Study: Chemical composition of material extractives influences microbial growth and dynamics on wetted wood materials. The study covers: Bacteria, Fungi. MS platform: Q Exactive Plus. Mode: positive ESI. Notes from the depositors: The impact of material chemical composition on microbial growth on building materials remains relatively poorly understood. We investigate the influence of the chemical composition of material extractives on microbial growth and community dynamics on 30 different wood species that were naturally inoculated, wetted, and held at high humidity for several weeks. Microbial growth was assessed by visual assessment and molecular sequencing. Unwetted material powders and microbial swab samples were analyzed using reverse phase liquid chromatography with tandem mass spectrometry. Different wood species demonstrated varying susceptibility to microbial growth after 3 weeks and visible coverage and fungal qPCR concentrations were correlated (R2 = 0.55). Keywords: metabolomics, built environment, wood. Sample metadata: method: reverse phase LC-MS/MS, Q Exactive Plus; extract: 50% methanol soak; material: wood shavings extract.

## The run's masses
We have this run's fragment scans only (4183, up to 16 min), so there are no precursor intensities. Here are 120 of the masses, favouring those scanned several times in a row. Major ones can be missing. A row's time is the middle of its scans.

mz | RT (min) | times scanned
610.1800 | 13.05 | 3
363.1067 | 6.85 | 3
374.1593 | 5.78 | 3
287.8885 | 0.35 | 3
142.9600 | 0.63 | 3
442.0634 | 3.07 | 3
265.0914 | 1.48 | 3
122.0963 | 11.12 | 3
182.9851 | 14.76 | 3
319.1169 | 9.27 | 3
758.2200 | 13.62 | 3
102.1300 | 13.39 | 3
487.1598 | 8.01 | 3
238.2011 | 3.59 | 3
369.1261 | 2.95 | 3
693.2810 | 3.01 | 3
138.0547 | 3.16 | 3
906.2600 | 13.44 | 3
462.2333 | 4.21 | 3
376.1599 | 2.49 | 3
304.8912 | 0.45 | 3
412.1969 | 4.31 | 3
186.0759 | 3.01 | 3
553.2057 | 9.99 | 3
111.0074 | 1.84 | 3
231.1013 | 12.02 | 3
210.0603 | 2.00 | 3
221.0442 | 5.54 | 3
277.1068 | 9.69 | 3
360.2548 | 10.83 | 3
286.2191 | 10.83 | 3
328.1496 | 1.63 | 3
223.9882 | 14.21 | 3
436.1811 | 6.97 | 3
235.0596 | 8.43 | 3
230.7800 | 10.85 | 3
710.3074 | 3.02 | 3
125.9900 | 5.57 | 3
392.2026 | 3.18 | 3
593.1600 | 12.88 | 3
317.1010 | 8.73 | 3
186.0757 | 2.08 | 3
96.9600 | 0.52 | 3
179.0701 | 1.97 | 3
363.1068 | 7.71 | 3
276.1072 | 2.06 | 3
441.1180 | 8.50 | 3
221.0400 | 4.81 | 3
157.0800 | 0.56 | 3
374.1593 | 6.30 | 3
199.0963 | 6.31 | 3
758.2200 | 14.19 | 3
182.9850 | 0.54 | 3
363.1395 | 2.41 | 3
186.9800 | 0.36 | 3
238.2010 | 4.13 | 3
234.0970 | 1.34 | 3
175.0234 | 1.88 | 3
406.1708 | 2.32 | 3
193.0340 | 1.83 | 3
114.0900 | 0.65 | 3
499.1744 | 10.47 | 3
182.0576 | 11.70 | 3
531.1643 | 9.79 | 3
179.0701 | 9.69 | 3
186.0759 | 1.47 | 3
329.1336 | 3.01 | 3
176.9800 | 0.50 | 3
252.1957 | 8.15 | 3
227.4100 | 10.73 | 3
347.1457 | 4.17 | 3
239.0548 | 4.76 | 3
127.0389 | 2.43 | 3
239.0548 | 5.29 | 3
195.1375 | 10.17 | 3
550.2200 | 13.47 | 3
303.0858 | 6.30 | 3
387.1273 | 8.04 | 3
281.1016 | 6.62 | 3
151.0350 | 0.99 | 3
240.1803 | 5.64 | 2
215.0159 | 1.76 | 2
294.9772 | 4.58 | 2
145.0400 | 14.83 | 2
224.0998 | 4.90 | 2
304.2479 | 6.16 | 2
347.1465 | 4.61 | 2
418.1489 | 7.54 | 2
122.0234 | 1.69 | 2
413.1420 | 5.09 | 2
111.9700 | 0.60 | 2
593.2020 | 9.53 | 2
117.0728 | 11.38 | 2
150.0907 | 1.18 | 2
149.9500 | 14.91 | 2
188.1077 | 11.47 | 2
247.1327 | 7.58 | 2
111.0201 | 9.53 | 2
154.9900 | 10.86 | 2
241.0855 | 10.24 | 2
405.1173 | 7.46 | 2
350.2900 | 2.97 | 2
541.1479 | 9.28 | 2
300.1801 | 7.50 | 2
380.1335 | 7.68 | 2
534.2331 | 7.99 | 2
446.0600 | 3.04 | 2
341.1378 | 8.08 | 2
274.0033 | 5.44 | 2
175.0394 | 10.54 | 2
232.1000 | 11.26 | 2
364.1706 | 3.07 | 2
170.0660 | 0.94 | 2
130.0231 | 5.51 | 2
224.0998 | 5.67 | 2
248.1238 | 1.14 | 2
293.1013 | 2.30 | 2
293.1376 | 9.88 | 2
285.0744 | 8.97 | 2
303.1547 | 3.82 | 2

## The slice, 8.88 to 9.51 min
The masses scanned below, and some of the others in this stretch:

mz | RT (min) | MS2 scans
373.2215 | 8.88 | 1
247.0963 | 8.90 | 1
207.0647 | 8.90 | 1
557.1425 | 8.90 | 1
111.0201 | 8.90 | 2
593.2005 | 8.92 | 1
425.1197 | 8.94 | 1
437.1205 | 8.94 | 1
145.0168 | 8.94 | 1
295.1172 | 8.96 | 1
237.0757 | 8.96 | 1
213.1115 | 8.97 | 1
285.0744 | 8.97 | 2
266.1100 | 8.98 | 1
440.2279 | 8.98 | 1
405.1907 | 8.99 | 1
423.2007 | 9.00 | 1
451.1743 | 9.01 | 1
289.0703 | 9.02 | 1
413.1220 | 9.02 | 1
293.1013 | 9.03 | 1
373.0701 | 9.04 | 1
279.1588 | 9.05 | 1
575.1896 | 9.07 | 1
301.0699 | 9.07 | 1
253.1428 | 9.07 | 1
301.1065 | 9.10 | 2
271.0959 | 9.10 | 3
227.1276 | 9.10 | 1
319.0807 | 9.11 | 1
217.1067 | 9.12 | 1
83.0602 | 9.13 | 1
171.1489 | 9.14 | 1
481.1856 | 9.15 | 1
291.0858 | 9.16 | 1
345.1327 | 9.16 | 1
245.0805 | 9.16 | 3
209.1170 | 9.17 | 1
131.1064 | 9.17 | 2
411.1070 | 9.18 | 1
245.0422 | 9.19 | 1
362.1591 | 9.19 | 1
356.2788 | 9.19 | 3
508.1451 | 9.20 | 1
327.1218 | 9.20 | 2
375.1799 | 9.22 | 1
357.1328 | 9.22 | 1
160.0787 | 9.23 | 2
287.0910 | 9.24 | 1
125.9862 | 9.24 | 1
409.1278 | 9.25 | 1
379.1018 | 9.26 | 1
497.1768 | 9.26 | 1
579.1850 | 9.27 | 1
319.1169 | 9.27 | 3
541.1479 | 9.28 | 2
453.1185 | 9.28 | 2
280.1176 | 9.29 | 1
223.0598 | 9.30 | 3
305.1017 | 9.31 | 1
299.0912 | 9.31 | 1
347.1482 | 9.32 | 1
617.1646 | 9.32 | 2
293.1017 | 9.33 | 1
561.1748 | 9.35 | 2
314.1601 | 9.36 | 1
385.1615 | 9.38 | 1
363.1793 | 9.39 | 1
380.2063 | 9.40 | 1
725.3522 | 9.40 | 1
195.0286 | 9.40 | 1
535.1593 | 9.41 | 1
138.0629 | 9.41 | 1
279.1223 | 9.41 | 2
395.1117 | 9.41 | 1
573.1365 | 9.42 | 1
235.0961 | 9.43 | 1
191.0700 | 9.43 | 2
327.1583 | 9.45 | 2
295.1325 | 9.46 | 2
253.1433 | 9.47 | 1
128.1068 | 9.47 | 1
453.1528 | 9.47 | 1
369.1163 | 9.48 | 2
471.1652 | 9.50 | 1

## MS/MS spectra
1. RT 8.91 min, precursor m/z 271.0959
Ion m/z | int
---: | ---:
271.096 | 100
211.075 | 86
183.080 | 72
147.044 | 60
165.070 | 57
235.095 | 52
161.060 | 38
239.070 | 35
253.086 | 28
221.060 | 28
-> Ion formula C16H15O4+; adduct and structure open.
Peak assignments:
- 147.044: C9H7O2+
- 161.060: C10H9O2+
- 165.070: C13H9+
- 183.080: C13H11O+
- 211.075: C14H11O2+
- 221.060: C15H9O2+
- 239.070: C15H11O3+
- 253.086: C16H13O3+
- 271.096: C16H15O4+ (precursor)

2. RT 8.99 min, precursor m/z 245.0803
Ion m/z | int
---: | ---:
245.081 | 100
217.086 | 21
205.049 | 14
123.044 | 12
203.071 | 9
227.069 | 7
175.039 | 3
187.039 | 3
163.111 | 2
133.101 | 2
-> Ion formula C14H13O4+; adduct and structure open.
Peak assignments:
- 123.044: C7H7O2+
- 175.039: C10H7O3+
- 187.039: C11H7O3+
- 203.071: C12H11O3+
- 205.049: C11H9O4+
- 217.086: C13H13O3+
- 227.069: C14H11O3+
- 245.081: C14H13O4+ (precursor)

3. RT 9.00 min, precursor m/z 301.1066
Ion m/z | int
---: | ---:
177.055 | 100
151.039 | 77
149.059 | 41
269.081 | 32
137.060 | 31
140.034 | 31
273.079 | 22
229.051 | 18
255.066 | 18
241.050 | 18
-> Ion formula C17H17O5+; adduct and structure open.
Peak assignments:
- 137.060: C8H9O2+
- 149.059: C9H9O2+
- 151.039: C8H7O3+
- 177.055: C10H9O3+
- 229.051: C13H9O4+
- 241.050: C14H9O4+
- 255.066: C15H11O4+
- 269.081: C16H13O4+

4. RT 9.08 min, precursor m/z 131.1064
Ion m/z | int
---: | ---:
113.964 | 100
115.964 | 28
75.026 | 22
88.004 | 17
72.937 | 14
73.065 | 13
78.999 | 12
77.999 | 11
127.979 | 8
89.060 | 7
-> Best ion formula, uncertain: C7H15O2+. A better scan would help confirm this. Much of the strong signal is not assigned to this ion.

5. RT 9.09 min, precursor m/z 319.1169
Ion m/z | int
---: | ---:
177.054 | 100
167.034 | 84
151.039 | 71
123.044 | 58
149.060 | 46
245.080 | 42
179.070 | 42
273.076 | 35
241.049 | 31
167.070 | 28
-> C17H19O6+; most likely C17H18O6 as [M+H]+. No structure assigned.
Peak assignments:
- 123.044: C7H7O2+
- 149.060: C9H9O2+
- 151.039: C8H7O3+
- 167.034: C8H7O4+
- 167.070: C9H11O3+
- 177.054: C10H9O3+
- 179.070: C10H11O3+
- 241.049: C14H9O4+
- 245.080: C14H13O4+
- 273.076: C15H13O5+
Chance of each structure for C17H18O6 [M+H]+:
- COC1(Cc2ccc(O)c(O)c2)COc2cc(O)ccc2C1O, p=0.05
- COC1=CC(C(=O)CC(=O)c2ccc(O)c(OC)c2)=CCC1O, p=0.05
- not listed, p=0.90

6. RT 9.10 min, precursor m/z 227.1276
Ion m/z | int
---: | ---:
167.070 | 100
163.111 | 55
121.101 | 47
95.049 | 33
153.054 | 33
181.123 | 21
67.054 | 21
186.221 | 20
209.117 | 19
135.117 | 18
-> C12H19O4+; most likely C12H18O4 as [M+H]+. No structure assigned.
Peak assignments:
- 67.054: C5H7+
- 95.049: C6H7O+
- 121.101: C9H13+
- 135.117: C10H15+
- 153.054: C8H9O3+
- 163.111: C11H15O+
- 167.070: C9H11O3+
- 181.123: C11H17O2+
- 209.117: C12H17O3+

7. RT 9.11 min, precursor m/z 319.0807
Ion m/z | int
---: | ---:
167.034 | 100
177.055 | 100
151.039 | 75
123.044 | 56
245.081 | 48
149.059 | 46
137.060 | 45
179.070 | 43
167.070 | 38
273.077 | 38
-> C16H15O7+; most likely C16H14O7 as [M+H]+. No structure assigned.
Peak assignments:
- 123.044: C7H7O2+
- 137.060: C8H9O2+
- 149.059: C9H9O2+
- 151.039: C8H7O3+
- 167.034: C8H7O4+
- 167.070: C9H11O3+
- 177.055: C10H9O3+
- 179.070: C10H11O3+
- 245.081: C14H13O4+
- 273.077: C15H13O5+

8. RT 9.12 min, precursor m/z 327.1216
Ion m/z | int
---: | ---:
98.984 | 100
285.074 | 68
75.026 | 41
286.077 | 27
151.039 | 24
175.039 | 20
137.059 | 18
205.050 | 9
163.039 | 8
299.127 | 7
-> Ion formula C19H19O5+; adduct and structure open. A better scan would help confirm this.

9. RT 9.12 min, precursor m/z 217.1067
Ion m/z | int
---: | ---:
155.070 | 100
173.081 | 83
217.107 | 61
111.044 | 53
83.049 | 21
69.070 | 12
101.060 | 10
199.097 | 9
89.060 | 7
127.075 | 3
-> Ion formula C10H17O5+; adduct and structure open.
Peak assignments:
- 69.070: C5H9+
- 83.049: C5H7O+
- 89.060: C4H9O2+
- 101.060: C5H9O2+
- 111.044: C6H7O2+
- 155.070: C8H11O3+
- 173.081: C8H13O4+
- 199.097: C10H15O4+
- 217.107: C10H17O5+ (precursor)

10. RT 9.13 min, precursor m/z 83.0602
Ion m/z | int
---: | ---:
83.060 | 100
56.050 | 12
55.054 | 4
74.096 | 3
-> C4H7N2+; most likely C4H6N2 as [M+H]+. No structure assigned.
Peak assignments:
- 56.050: C3H6N+
- 83.060: C4H7N2+ (precursor)
Chance of each structure for C4H6N2 [M+H]+:
- Fomepizole, Cc1cn[nH]c1, p=0.38
- 4-methylimidazole, Cc1cnc[nH]1, p=0.07
- not listed, p=0.55

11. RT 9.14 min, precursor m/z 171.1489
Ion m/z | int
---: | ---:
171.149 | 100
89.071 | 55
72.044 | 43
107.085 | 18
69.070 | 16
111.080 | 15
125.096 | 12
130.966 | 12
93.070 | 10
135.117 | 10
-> [M+H]+ of C9H18N2O; a weak lead is 3-Cyclohexyl-1,1-dimethylurea, CN(C)C(=O)NC1CCCCC1 or something close to it. A better scan would help confirm this.
Peak assignments:
- 69.070: C5H9+
- 72.044: C3H6NO+
- 89.071: C3H9N2O+
- 93.070: C7H9+
- 107.085: C8H11+
- 111.080: C7H11O+
- 125.096: C8H13O+
- 171.149: C9H19N2O+ (precursor)
Chance of each structure for C9H18N2O [M+H]+:
- 3-Cyclohexyl-1,1-dimethylurea, CN(C)C(=O)NC1CCCCC1, p=0.34
- not listed, p=0.66

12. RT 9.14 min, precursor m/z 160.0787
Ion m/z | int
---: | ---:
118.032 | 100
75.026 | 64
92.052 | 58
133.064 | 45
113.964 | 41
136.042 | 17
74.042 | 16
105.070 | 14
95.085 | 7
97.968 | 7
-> Best ion formula, uncertain: C7H14NOS+.
Peak assignments:
- 75.026: C3H7S+
- 92.052: C3H10NS+
- 95.085: C7H11+
- 118.032: C4H8NOS+

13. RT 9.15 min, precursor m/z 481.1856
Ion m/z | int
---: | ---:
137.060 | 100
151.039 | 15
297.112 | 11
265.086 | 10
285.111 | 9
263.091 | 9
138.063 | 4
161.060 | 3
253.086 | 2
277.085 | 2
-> Best ion formula, uncertain: C27H29O8+.
Peak assignments:
- 137.060: C8H9O2+
- 151.039: C8H7O3+
- 263.091: C14H15O5+
- 265.086: C17H13O3+
- 285.111: C17H17O4+
- 297.112: C18H17O4+

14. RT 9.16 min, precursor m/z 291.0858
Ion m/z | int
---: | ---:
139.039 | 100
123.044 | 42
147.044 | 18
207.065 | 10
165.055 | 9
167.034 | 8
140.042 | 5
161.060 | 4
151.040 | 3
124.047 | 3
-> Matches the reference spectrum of epicatechin. Formula C15H14O6, ion [M+H]+, structure Oc1cc(O)c2c(c1)OC(c1ccc(O)c(O)c1)C(O)C2. The isomer 3`,4,4`,5,7-Pentahydroxyflavan (Oc1cc(O)c2c(c1)OC(c1ccc(O)c(O)c1)CC2O) fits about as well.
Peak assignments:
- 123.044: C7H7O2+
- 139.039: C7H7O3+
- 147.044: C9H7O2+
- 151.040: C8H7O3+
- 161.060: C10H9O2+
- 165.055: C9H9O3+
- 207.065: C11H11O4+

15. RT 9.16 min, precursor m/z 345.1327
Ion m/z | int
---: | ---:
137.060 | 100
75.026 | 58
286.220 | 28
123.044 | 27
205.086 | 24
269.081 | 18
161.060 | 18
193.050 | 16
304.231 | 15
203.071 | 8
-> C19H21O6+; most likely C19H20O6 as [M+H]+. No structure assigned.
Peak assignments:
- 123.044: C7H7O2+
- 137.060: C8H9O2+
- 161.060: C10H9O2+
- 193.050: C10H9O4+
- 203.071: C12H11O3+
- 205.086: C12H13O3+
- 269.081: C16H13O4+

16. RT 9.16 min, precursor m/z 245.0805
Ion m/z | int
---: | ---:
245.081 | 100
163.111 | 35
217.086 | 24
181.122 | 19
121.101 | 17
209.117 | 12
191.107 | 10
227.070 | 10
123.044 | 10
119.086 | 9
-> Best ion formula, uncertain: C14H13O4+. A better scan would help confirm this.

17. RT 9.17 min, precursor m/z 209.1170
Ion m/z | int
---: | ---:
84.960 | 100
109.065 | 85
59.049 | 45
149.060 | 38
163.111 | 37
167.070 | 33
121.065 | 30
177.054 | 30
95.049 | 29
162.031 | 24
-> Appears at about the same time as scan 6, and the two masses fit one molecule, C12H18O4, as [M+H]+ there and [M+H-H2O]+ here. That would make the ion C12H17O3+.
Peak assignments:
- 59.049: C3H7O+
- 95.049: C6H7O+
- 109.065: C7H9O+
- 121.065: C8H9O+
- 149.060: C9H9O2+
- 163.111: C11H15O+
- 167.070: C9H11O3+

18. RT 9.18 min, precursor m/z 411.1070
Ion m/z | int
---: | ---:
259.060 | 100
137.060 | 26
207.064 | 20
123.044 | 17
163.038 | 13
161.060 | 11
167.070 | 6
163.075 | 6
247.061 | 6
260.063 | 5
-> C22H19O8+; most likely C22H18O8 as [M+H]+. No structure assigned.
Peak assignments:
- 123.044: C7H7O2+
- 137.060: C8H9O2+
- 161.060: C10H9O2+
- 163.038: C9H7O3+
- 163.075: C10H11O2+
- 167.070: C9H11O3+
- 207.064: C11H11O4+
- 247.061: C13H11O5+
- 259.060: C14H11O5+

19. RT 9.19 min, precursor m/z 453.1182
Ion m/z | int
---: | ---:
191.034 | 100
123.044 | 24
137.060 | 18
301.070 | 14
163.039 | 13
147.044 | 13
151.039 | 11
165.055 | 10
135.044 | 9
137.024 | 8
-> Tentatively Cinchonain-Ib, O=C1CC(c2ccc(O)c(O)c2)c2c(cc(O)c3c2OC(c2ccc(O)c(O)c2)C(O)C3)O1 (C24H20O9, [M+H]+). Likely class: Flavonoids.
Peak assignments:
- 123.044: C7H7O2+
- 135.044: C8H7O2+
- 137.024: C7H5O3+
- 137.060: C8H9O2+
- 147.044: C9H7O2+
- 151.039: C8H7O3+
- 163.039: C9H7O3+
- 165.055: C9H9O3+
- 191.034: C10H7O4+
- 301.070: C16H13O6+
Chance of each structure for C24H20O9 [M+H]+:
- Cinchonain-Ib, O=C1CC(c2ccc(O)c(O)c2)c2c(cc(O)c3c2OC(c2ccc(O)c(O)c2)C(O)C3)O1, p=0.64
- cinchonain Id, O=C1CC(c2ccc(O)c(O)c2)c2c(O)cc3c(c2O1)CC(O)C(c1ccc(O)c(O)c1)O3, p=0.05
- O=C1CC(c2ccc(O)c(O)c2)c2c(cc3c(c2O)CC(O)C(c2ccc(O)c(O)c2)O3)O1, p=0.04
- not listed, p=0.27

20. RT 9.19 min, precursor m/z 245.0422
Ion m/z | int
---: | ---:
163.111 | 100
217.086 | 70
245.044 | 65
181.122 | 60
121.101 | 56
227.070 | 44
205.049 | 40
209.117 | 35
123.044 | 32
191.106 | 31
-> Not annotated.

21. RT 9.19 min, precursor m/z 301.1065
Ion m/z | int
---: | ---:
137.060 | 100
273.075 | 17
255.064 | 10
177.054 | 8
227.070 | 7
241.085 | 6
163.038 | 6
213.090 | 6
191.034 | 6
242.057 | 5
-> C17H17O5+; most likely C17H16O5 as [M+H]+. No structure assigned.
Peak assignments:
- 137.060: C8H9O2+
- 163.038: C9H7O3+
- 177.054: C10H9O3+
- 191.034: C10H7O4+
- 213.090: C14H13O2+
- 227.070: C14H11O3+
- 241.085: C15H13O3+
- 255.064: C15H11O4+
- 273.075: C15H13O5+
Chance of each structure for C17H16O5 [M+H]+:
- 8-Hydroxy-3,9-dimethoxypterocarpan, COc1ccc2c(c1)OCC1c3cc(O)c(OC)cc3OC21, p=0.06
- 4-Hydroxyhomopterocarpin, COc1ccc2c(c1)OC1c3ccc(OC)c(O)c3OCC21, p=0.05
- not listed, p=0.89

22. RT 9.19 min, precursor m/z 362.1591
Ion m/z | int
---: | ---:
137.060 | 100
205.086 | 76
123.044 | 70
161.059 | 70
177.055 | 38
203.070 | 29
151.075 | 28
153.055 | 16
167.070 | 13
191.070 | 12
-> Elutes with scan 15, and the two masses fit one molecule, C19H20O6, as [M+H]+ there and [M+NH4]+ here. That would make the ion C19H24NO6+.
Peak assignments:
- 123.044: C7H7O2+
- 137.060: C8H9O2+
- 151.075: C9H11O2+
- 153.055: C8H9O3+
- 161.059: C10H9O2+
- 167.070: C9H11O3+
- 177.055: C10H9O3+
- 191.070: C11H11O3+
- 203.070: C12H11O3+
- 205.086: C12H13O3+

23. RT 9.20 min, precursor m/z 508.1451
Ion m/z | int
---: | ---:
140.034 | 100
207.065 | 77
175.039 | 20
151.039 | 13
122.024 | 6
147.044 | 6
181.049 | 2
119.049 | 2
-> Formula candidates: C23H26NO12+ 0.58. Under C23H26NO12+: fragments: 207.065 C11H11O4+, 175.039 C10H7O3+, 151.039 C8H7O3+, 147.044 C9H7O2+.

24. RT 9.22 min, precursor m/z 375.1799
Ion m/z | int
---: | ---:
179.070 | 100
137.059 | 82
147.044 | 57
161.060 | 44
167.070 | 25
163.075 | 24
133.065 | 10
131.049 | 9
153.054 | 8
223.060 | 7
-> Ion formula C21H27O6+; adduct and structure open.
Peak assignments:
- 131.049: C9H7O+
- 133.065: C9H9O+
- 137.059: C8H9O2+
- 147.044: C9H7O2+
- 153.054: C8H9O3+
- 161.060: C10H9O2+
- 163.075: C10H11O2+
- 167.070: C9H11O3+
- 179.070: C10H11O3+
- 223.060: C11H11O5+

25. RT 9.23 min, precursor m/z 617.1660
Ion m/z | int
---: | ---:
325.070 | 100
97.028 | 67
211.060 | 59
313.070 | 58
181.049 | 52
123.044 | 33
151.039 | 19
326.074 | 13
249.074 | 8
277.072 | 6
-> Best ion formula, uncertain: C33H29O12+. A better scan would help confirm this.
Peak assignments:
- 97.028: C5H5O2+
- 123.044: C7H7O2+
- 151.039: C8H7O3+
- 181.049: C9H9O4+
- 211.060: C10H11O5+
- 249.074: C13H13O5+
- 277.072: C14H13O6+
- 313.070: C17H13O6+
- 325.070: C18H13O6+

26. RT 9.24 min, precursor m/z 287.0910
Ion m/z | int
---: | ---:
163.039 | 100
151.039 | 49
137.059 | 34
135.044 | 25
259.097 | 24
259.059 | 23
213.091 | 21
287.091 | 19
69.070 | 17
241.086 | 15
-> C16H15O5+; most likely C16H14O5 as [M+H]+. No structure assigned. Likely class: Isoflavonoids.
Peak assignments:
- 69.070: C5H9+
- 135.044: C8H7O2+
- 137.059: C8H9O2+
- 151.039: C8H7O3+
- 163.039: C9H7O3+
- 213.091: C14H13O2+
- 241.086: C15H13O3+
- 259.059: C14H11O5+
- 259.097: C15H15O4+
- 287.091: C16H15O5+ (precursor)

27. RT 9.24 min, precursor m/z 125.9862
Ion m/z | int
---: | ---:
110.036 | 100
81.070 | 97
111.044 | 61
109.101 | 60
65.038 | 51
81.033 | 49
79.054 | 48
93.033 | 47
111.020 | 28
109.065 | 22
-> Unassigned.

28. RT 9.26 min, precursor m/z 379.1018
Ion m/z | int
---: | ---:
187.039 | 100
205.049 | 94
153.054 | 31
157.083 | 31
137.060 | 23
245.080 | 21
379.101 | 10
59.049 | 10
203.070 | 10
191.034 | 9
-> Best ion formula, uncertain: C18H19O9+.
Peak assignments:
- 59.049: C3H7O+
- 137.060: C8H9O2+
- 153.054: C8H9O3+
- 187.039: C11H7O3+
- 191.034: C10H7O4+
- 203.070: C12H11O3+
- 205.049: C11H9O4+
- 245.080: C14H13O4+
- 379.101: C18H19O9+ (precursor)
Chance of each structure for C18H18O9 [M+H]+:
- O=C(C=Cc1cc(O)c2ccoc2c1)OC1CC(O)(C(=O)O)CC(O)C1O, p=0.46
- not listed, p=0.54

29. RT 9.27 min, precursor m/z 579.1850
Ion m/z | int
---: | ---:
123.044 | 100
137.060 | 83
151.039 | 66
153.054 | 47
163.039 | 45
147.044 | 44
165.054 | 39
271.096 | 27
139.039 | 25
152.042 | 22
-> Best ion formula, uncertain: C31H31O11+. This ion alone may not settle the call.
Peak assignments:
- 123.044: C7H7O2+
- 137.060: C8H9O2+
- 139.039: C7H7O3+
- 147.044: C9H7O2+
- 151.039: C8H7O3+
- 153.054: C8H9O3+
- 163.039: C9H7O3+
- 165.054: C9H9O3+
- 271.096: C16H15O4+

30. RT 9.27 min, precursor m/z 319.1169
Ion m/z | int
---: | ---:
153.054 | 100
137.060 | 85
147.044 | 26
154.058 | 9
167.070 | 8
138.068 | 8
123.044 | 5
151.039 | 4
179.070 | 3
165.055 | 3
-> C17H19O6+; most likely C17H18O6 as [M+H]+. No structure assigned.
Peak assignments:
- 123.044: C7H7O2+
- 137.060: C8H9O2+
- 147.044: C9H7O2+
- 151.039: C8H7O3+
- 153.054: C8H9O3+
- 167.070: C9H11O3+
Chance of each structure for C17H18O6 [M+H]+:
- Epicatechin 5,3'-dimethyl ether, COc1cc(C2Oc3cc(O)cc(OC)c3CC2O)ccc1O, p=0.13
- Catechin 7,4'-dimethyl ether, COc1cc(O)c2c(c1)OC(c1ccc(OC)c(O)c1)C(O)C2, p=0.05
- not listed, p=0.82

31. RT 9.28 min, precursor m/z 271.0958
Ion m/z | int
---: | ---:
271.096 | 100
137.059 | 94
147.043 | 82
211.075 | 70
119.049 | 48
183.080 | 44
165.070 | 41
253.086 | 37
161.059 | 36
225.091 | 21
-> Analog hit: Rhapontigenin | COc1ccc(C=Cc2cc(O)cc(O)c2)cc1O | [M+H]+ | delta +12.0000 | +C. 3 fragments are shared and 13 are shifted. That gives C16H14O4 ([M+H]+). The scaffold is a hypothesis.
Peak assignments:
- 119.049: C8H7O+
- 137.059: C8H9O2+
- 147.043: C9H7O2+
- 161.059: C10H9O2+
- 165.070: C13H9+
- 183.080: C13H11O+
- 211.075: C14H11O2+
- 225.091: C15H13O2+
- 253.086: C16H13O3+
- 271.096: C16H15O4+ (precursor)

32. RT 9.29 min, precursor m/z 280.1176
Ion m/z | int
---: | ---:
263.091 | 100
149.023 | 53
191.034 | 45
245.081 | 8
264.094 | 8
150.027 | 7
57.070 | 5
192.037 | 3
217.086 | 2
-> C14H18NO5+; most likely C14H14O5 as [M+NH4]+. No structure assigned.
Peak assignments:
- 57.070: C4H9+
- 149.023: C8H5O3+
- 191.034: C10H7O4+
- 245.081: C14H13O4+
- 263.091: C14H15O5+

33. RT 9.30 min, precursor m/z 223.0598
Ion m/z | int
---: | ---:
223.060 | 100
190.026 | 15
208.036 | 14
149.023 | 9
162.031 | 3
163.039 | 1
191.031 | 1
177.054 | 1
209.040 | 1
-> C11H11O5+; most likely C11H10O5 as [M+H]+. No structure assigned.
Peak assignments:
- 149.023: C8H5O3+
- 163.039: C9H7O3+
- 177.054: C10H9O3+
- 223.060: C11H11O5+ (precursor)

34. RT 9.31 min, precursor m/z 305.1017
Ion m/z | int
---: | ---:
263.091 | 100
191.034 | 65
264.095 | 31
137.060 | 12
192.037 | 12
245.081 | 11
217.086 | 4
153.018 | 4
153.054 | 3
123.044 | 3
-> C16H17O6+; most likely C16H16O6 as [M+H]+. No structure assigned.
Peak assignments:
- 137.060: C8H9O2+
- 191.034: C10H7O4+
- 217.086: C13H13O3+
- 245.081: C14H13O4+
- 263.091: C14H15O5+
Chance of each structure for C16H16O6 [M+H]+:
- CC(=O)Oc1c2c(cc3ccc(=O)oc13)CC(C(C)(C)O)O2, p=0.27
- not listed, p=0.73

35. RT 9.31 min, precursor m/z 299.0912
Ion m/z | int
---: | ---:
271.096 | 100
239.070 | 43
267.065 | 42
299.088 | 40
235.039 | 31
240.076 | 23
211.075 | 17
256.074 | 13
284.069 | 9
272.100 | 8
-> Ion formula C17H15O5+; adduct and structure open.
Peak assignments:
- 211.075: C14H11O2+
- 239.070: C15H11O3+
- 267.065: C16H11O4+
- 271.096: C16H15O4+
- 299.088: C17H15O5+ (precursor)

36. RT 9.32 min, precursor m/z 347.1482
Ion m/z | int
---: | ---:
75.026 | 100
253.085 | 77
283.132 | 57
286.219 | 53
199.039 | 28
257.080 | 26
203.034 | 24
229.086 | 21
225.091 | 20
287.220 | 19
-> Best ion formula, uncertain: C19H23O6+. A better scan would help confirm this.
Peak assignments:
- 199.039: C12H7O3+
- 203.034: C11H7O4+
- 225.091: C15H13O2+
- 229.086: C14H13O3+
- 253.085: C16H13O3+
- 257.080: C15H13O4+
- 283.132: C18H19O3+

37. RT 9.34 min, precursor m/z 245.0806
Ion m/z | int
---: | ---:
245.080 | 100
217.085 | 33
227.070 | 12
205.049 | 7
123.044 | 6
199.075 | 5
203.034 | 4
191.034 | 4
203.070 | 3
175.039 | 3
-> Ion formula C14H13O4+; adduct and structure open. May be an in-source fragment.
Peak assignments:
- 123.044: C7H7O2+
- 175.039: C10H7O3+
- 191.034: C10H7O4+
- 199.075: C13H11O2+
- 203.034: C11H7O4+
- 203.070: C12H11O3+
- 205.049: C11H9O4+
- 217.085: C13H13O3+
- 227.070: C14H11O3+
- 245.080: C14H13O4+ (precursor)

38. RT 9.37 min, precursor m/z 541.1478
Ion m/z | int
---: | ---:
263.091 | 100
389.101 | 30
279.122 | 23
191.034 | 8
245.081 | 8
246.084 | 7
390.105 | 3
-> Formula candidates: C29H26NaO9+ 0.08.

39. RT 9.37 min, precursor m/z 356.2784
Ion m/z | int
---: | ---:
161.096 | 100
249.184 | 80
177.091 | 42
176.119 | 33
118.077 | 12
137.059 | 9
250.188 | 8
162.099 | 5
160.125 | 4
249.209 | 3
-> Tentatively 1,4-bis(2-tert-butylperoxypropan-2-yl)benzene, CC(C)(C)OOC(C)(C)c1ccc(C(C)(C)OOC(C)(C)C)cc1 (C20H34O4, [M+NH4]+).
Peak assignments:
- 137.059: C8H9O2+
- 161.096: C11H13O+
- 177.091: C11H13O2+
Chance of each structure for C20H34O4 [M+NH4]+:
- 1,4-bis(2-tert-butylperoxypropan-2-yl)benzene, CC(C)(C)OOC(C)(C)c1ccc(C(C)(C)OOC(C)(C)C)cc1, p=0.56
- not listed, p=0.44

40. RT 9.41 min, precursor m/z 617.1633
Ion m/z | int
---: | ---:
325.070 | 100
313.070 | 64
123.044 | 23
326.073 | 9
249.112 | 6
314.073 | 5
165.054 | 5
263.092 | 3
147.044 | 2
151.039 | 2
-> Ion formula C33H29O12+; adduct and structure open.
Peak assignments:
- 123.044: C7H7O2+
- 165.054: C9H9O3+
- 249.112: C14H17O4+
- 313.070: C17H13O6+
- 325.070: C18H13O6+

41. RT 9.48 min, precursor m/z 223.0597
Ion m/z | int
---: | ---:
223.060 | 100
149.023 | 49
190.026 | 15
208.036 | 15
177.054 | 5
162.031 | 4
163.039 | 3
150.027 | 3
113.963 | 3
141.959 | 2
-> C11H11O5+; most likely C11H10O5 as [M+H]+. No structure assigned.
Peak assignments:
- 149.023: C8H5O3+
- 163.039: C9H7O3+
- 177.054: C10H9O3+
- 223.060: C11H11O5+ (precursor)
Chance of each structure for C11H10O5 [M+H]+:
- ethyl 2-(1,3-benzodioxol-5-yl)-2-oxoacetate, CCOC(=O)C(=O)c1ccc2c(c1)OCO2, p=0.05
- 2-(2-oxopropoxycarbonyl)benzoic acid, CC(=O)COC(=O)c1ccccc1C(=O)O, p=0.04
- 2-(oxiran-2-ylmethoxycarbonyl)benzoic acid, O=C(O)c1ccccc1C(=O)OCC1CO1, p=0.03
- not listed, p=0.88

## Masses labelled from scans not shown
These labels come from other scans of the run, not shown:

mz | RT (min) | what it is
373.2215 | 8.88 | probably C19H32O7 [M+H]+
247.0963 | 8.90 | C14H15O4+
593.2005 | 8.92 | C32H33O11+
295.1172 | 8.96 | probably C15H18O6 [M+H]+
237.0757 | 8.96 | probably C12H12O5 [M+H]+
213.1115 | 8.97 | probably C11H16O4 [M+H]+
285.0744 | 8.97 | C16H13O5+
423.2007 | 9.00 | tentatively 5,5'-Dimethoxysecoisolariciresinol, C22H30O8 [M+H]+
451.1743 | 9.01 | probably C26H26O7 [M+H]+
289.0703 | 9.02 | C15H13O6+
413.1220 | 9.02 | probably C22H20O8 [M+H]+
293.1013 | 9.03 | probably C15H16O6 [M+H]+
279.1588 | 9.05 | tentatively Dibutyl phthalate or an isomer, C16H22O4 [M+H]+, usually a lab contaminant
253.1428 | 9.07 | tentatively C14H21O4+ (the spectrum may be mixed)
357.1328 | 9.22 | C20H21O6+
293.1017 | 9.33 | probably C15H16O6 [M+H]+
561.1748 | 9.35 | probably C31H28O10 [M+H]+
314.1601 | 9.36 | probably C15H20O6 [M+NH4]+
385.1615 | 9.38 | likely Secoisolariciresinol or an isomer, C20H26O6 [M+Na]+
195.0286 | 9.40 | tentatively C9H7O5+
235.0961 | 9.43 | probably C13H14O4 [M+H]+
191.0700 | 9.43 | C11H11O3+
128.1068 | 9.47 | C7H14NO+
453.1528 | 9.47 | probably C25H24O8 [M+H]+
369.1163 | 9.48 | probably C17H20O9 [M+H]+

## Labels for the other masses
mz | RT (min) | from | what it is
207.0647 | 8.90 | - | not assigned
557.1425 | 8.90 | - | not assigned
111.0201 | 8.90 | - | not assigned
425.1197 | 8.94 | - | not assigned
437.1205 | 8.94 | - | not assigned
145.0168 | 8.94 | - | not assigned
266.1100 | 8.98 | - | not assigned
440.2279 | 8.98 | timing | probably [M+NH4]+ of the molecule that gives 423.2007 (tentatively 5,5'-Dimethoxysecoisolariciresinol)
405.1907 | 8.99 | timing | probably [M+H-H2O]+ of the molecule that gives 423.2007 (tentatively 5,5'-Dimethoxysecoisolariciresinol)
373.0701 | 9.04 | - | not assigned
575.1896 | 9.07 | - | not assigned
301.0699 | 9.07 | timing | probably [M+H-H2O]+ of the molecule that gives 319.0807 (C16H14O7)
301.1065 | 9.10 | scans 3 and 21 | probably C17H16O5 [M+H]+
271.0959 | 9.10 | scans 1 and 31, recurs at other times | probably C16H14O4 [M+H]+ (perhaps background, or a peak's tail)
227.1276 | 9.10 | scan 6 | probably C12H18O4 [M+H]+
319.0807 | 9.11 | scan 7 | probably C16H14O7 [M+H]+
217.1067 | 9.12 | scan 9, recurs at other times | C10H17O5+ (perhaps background, or a peak's tail)
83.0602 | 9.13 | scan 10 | probably C4H6N2 [M+H]+
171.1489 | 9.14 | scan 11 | tentatively 3-Cyclohexyl-1,1-dimethylurea or an isomer, C9H18N2O [M+H]+
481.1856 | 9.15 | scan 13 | tentatively C27H29O8+
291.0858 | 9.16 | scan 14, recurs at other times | putatively epicatechin or an isomer, C15H14O6 [M+H]+ (perhaps background, or a peak's tail)
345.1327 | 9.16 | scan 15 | probably C19H20O6 [M+H]+
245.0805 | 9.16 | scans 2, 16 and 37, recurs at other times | C14H13O4+ (perhaps background, or a peak's tail)
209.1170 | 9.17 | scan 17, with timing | probably [M+H-H2O]+ of the molecule that gives 227.1276 (C12H18O4)
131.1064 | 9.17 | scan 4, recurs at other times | tentatively C7H15O2+ (the spectrum may be mixed) (perhaps background, or a peak's tail)
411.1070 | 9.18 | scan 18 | probably C22H18O8 [M+H]+
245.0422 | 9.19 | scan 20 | not assigned
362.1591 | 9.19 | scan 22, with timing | probably [M+NH4]+ of the molecule that gives 345.1327 (C19H20O6)
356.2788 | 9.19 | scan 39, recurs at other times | tentatively 1,4-bis(2-tert-butylperoxypropan-2-yl)benzene, C20H34O4 [M+NH4]+, usually a lab contaminant (perhaps background, or a peak's tail)
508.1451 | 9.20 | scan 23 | not assigned
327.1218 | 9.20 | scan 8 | probably C19H19O5+
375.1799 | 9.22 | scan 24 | C21H27O6+
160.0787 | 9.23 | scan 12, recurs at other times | tentatively C7H14NOS+ (perhaps background, or a peak's tail)
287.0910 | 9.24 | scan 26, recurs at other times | probably C16H14O5 [M+H]+ (perhaps background, or a peak's tail)
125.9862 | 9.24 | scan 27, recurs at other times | not assigned (perhaps background, or a peak's tail)
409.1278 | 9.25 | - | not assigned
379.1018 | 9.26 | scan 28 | tentatively C18H19O9+
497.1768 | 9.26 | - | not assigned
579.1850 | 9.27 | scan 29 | tentatively C31H31O11+
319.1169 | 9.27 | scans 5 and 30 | probably C17H18O6 [M+H]+
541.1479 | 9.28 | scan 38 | not assigned
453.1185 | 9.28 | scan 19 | tentatively Cinchonain-Ib, C24H20O9 [M+H]+
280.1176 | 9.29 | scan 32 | probably C14H14O5 [M+NH4]+
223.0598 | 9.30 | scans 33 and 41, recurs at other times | probably C11H10O5 [M+H]+ (perhaps background, or a peak's tail)
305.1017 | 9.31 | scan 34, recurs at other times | probably C16H16O6 [M+H]+ (perhaps background, or a peak's tail)
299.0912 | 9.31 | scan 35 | C17H15O5+
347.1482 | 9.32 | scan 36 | tentatively C19H23O6+
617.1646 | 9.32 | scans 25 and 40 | tentatively C33H29O12+
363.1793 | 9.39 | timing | probably [M+H]+ of the molecule that gives 385.1615 (likely Secoisolariciresinol or an isomer)
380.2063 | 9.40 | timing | probably [M+NH4]+ of the molecule that gives 385.1615 (likely Secoisolariciresinol or an isomer)
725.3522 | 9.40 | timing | probably [2M+H]+ of the molecule that gives 385.1615 (likely Secoisolariciresinol or an isomer)
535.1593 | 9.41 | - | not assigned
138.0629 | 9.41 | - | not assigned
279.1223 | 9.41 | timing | probably [M+H-H2O]+ of the molecule that gives 314.1601 (C15H20O6)
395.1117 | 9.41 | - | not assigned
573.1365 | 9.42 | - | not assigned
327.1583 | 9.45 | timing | probably [M+H-2H2O]+ of the molecule that gives 385.1615 (likely Secoisolariciresinol or an isomer)
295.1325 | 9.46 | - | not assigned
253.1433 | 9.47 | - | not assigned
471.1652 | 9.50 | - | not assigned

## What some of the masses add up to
- At 9.00 min, 3 masses probably come from one molecule, tentatively 5,5'-Dimethoxysecoisolariciresinol (C22H30O8): 423.2007 [M+H]+, 440.2279 [M+NH4]+ and 405.1907 [M+H-H2O]+.
- At 9.10 min, 2 masses probably come from one molecule, C12H18O4: 227.1276 [M+H]+ and 209.1170 [M+H-H2O]+.
- At 9.11 min, 2 masses probably come from one molecule, C16H14O7: 319.0807 [M+H]+ and 301.0699 [M+H-H2O]+.
- At 9.16 min, 2 masses probably come from one molecule, C19H20O6: 345.1327 [M+H]+ and 362.1591 [M+NH4]+.
- At 9.36 min, 2 masses probably come from one molecule, C15H20O6: 314.1601 [M+NH4]+ and 279.1223 [M+H-H2O]+.
- At 9.38 min, 5 masses probably come from one molecule, likely Secoisolariciresinol or an isomer (C20H26O6): 385.1615 [M+Na]+, 363.1793 [M+H]+, 380.2063 [M+NH4]+, 327.1583 [M+H-2H2O]+ and 725.3522 [2M+H]+.